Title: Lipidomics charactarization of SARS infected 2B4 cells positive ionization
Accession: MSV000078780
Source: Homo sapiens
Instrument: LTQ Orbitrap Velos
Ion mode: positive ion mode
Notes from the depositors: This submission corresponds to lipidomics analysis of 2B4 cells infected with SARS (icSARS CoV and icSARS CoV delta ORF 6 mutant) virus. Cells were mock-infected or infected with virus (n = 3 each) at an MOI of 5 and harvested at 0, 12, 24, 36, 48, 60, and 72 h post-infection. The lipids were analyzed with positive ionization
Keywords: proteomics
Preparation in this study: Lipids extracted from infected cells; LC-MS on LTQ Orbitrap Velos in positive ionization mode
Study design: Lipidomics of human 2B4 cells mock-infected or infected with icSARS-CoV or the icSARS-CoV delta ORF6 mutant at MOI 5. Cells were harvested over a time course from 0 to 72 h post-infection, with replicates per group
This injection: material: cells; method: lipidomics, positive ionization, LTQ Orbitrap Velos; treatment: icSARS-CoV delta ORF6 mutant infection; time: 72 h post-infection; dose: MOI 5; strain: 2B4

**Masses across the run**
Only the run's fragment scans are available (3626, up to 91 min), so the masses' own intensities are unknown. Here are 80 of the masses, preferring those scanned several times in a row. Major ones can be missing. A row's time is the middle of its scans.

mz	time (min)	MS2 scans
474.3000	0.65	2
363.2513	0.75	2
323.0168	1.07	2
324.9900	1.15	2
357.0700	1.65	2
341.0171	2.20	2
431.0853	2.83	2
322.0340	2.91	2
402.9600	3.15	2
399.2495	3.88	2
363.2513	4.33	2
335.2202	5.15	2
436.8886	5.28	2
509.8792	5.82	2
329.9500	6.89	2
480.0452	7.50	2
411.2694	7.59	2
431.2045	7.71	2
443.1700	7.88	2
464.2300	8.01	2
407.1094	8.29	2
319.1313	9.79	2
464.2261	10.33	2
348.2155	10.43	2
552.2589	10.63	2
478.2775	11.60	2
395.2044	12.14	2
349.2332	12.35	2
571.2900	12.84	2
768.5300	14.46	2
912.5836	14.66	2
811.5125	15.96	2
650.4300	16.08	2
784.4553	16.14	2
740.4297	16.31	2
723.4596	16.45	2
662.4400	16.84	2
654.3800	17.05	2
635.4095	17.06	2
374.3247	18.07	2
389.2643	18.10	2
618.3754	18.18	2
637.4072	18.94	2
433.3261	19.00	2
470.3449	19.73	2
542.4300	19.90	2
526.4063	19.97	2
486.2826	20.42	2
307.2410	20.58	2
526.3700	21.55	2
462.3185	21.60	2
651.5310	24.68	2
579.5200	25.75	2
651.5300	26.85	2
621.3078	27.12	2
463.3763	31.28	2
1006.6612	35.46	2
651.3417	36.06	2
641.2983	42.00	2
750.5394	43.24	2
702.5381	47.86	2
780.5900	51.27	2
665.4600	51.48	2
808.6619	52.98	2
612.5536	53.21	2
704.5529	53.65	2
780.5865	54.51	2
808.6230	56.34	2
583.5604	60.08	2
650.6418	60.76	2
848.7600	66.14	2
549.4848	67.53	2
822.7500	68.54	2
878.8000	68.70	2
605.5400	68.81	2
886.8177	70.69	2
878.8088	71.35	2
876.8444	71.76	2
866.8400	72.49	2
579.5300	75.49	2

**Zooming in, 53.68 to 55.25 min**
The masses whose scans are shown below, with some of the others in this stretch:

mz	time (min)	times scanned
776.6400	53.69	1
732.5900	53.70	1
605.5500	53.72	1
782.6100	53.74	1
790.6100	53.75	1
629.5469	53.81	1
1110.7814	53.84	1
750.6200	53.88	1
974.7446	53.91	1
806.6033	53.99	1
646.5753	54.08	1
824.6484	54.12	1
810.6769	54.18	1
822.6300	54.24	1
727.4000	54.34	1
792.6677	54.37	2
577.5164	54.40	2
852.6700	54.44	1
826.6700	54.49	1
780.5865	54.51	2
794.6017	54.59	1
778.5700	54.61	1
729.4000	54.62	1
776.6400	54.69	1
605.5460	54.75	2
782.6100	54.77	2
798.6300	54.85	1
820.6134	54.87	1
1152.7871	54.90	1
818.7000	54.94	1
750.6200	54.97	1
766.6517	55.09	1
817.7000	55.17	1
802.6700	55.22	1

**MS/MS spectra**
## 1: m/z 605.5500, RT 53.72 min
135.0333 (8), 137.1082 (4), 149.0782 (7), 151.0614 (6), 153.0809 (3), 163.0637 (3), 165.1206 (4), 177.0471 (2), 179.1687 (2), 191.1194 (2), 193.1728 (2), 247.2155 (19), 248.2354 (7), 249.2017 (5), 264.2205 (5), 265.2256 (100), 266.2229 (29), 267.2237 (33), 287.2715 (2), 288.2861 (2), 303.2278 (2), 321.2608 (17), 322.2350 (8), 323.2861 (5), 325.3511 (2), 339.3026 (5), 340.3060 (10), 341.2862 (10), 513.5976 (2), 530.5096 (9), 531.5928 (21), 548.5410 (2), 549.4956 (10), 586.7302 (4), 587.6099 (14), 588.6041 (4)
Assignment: Ion formula probably C39H73O4+. A better scan would help confirm this.

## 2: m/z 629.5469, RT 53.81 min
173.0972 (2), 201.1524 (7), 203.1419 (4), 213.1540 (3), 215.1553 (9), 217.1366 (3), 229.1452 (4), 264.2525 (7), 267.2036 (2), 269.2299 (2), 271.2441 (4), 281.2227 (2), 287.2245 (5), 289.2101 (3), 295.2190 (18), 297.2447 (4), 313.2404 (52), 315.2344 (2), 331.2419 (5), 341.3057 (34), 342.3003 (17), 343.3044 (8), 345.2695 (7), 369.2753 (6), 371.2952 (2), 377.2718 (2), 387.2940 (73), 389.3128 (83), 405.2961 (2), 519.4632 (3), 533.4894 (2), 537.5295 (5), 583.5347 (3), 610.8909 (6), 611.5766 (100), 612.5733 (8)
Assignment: Ion formula probably C41H73O4+. A better scan would help confirm this. Much of the strong signal is not assigned to this ion.

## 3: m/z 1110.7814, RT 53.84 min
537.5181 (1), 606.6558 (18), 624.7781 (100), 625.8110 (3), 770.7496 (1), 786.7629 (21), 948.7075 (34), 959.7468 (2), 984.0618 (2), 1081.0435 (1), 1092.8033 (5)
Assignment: Ion formula probably C58H112NO18+. A better scan would help confirm this.

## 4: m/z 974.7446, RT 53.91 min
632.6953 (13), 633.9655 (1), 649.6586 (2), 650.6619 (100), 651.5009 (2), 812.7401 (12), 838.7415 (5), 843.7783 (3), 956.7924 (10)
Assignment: Ion formula probably C54H104NO13+. A better scan would help confirm this.

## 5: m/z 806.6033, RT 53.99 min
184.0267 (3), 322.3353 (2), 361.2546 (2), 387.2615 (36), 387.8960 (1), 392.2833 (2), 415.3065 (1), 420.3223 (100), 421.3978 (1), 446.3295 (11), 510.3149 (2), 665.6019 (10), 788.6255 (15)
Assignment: Ion formula probably C47H85NO7P+. A better scan would help confirm this.
Peak formulas, by exact mass: 420.3223: C22H47NO4P+

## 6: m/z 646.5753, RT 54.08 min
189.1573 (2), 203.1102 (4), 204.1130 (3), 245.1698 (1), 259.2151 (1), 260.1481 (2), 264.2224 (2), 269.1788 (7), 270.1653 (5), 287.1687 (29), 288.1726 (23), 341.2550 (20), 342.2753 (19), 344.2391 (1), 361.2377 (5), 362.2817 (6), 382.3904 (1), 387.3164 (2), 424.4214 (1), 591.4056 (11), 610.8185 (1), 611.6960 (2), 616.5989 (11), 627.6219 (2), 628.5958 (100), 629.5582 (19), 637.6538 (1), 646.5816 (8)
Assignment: Ion formula probably C41H76NO4+. A better scan would help confirm this. Much of the strong signal is not assigned to this ion.

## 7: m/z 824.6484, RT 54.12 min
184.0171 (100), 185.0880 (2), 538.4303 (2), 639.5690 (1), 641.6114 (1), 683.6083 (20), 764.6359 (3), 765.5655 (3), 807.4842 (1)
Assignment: Ion formula probably C48H91NO7P+.

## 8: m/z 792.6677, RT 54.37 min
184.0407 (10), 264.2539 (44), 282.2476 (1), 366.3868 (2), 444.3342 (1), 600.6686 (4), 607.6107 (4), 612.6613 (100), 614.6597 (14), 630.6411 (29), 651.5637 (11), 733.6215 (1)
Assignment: Ion formula probably C48H90NO7+. A better scan would help confirm this.

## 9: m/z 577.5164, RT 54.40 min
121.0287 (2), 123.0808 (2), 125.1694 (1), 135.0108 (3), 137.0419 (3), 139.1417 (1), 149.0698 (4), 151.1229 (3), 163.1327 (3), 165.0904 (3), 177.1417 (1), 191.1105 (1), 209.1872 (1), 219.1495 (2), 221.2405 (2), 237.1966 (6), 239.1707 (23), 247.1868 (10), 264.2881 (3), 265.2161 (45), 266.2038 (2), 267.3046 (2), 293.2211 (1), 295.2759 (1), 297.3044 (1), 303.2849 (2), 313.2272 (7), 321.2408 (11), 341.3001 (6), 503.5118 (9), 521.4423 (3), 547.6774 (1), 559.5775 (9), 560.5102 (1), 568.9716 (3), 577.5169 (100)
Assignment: Ion formula probably C37H69O4+.

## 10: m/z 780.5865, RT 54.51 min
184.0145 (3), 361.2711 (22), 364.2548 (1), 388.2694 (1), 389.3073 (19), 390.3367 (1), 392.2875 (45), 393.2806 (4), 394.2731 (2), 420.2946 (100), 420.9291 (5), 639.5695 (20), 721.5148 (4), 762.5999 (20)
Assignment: Ion formula C45H83NO7P+; adduct and structure open.

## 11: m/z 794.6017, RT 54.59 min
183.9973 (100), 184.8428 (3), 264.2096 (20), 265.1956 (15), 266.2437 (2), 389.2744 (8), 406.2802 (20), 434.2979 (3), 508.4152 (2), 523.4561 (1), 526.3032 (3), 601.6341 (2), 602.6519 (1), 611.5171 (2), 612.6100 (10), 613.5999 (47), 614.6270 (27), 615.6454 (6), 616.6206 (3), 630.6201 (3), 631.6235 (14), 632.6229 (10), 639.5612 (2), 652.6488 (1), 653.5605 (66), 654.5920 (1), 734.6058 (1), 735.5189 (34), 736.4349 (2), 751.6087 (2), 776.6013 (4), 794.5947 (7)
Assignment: Ion formula probably C46H85NO7P+. A better scan would help confirm this.

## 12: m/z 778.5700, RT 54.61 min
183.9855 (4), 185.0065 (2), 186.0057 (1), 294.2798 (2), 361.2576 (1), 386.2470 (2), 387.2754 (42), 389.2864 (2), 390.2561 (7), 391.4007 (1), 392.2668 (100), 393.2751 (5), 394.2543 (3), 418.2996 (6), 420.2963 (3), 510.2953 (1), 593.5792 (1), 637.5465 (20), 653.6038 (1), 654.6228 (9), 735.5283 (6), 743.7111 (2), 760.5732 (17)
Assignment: Probably PE O-40:6, C45H80NO7P, as [M+H]+. A better scan would help confirm this.
Peak formulas, by exact mass: 735.5283: C43H76O7P+ loss of C2H5N; 393.2751: C20H42O5P+; 387.2754: C24H37NO3+•

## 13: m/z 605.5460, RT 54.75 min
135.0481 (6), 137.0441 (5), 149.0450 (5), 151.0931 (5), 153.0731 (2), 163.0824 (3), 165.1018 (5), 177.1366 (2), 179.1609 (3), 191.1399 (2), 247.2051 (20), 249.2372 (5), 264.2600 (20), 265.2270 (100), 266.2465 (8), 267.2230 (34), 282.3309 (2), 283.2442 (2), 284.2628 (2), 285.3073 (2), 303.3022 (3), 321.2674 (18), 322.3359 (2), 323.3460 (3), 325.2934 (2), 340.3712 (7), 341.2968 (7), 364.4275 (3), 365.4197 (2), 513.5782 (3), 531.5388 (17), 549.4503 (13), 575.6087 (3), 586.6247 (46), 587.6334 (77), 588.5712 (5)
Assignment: Ion formula C39H73O4+; adduct and structure open. A better scan would help confirm this. Much of the strong signal is not assigned to this ion.

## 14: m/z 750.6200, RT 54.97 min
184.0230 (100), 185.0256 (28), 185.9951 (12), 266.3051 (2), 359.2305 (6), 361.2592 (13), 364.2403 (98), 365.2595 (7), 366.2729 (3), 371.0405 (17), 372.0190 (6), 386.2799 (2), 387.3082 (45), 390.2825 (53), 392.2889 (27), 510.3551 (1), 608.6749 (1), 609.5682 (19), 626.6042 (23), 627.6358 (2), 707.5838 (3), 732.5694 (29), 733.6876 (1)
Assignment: Ion formula probably C45H84NO7+.
Peak formulas, by exact mass: 626.6042: C39H80NO4+; 390.2825: C20H40NO6+; 387.3082: C22H43O5+; 361.2592: C22H35NO3+•; 184.0230: C7H6NO5+

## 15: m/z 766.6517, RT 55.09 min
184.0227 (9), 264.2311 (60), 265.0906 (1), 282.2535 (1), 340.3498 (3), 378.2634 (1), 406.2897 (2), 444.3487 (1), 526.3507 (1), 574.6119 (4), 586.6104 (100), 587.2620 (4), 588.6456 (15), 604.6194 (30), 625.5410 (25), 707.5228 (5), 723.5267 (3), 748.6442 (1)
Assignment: Ion formula probably C46H88NO7+. A better scan would help confirm this.

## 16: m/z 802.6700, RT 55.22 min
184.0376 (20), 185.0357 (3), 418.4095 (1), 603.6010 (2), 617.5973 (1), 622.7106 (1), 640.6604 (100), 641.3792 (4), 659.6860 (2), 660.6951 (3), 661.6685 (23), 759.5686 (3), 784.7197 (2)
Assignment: Ion formula probably C46H92NO9+. A better scan would help confirm this.

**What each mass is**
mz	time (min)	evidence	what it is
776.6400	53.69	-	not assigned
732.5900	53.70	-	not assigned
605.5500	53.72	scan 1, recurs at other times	tentatively C39H73O4+ (perhaps background, or a peak's tail)
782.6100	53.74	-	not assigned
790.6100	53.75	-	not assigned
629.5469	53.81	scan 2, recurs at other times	tentatively C41H73O4+ (the spectrum may be mixed) (perhaps background, or a peak's tail)
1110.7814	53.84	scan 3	tentatively C58H112NO18+
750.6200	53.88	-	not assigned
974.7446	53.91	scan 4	tentatively C54H104NO13+
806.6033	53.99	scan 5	tentatively C47H85NO7P+
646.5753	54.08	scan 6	tentatively C41H76NO4+ (the spectrum may be mixed)
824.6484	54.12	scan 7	tentatively C48H91NO7P+
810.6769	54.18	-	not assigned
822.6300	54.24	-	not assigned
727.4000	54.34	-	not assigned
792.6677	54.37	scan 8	tentatively C48H90NO7+
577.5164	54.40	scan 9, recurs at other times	tentatively C37H69O4+ (perhaps background, or a peak's tail)
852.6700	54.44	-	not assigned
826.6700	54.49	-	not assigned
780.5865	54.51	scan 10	probably C45H83NO7P+
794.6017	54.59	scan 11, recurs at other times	tentatively C46H85NO7P+ (perhaps background, or a peak's tail)
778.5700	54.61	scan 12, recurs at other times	likely PE O-40:6, C45H80NO7P [M+H]+ (perhaps background, or a peak's tail)
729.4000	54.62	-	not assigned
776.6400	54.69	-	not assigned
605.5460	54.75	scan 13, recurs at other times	probably C39H73O4+ (the spectrum may be mixed) (perhaps background, or a peak's tail)
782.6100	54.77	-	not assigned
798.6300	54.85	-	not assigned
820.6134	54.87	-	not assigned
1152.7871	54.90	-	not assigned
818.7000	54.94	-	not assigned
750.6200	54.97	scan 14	tentatively C45H84NO7+
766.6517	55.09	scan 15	tentatively C46H88NO7+
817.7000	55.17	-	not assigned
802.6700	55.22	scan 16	tentatively C46H92NO9+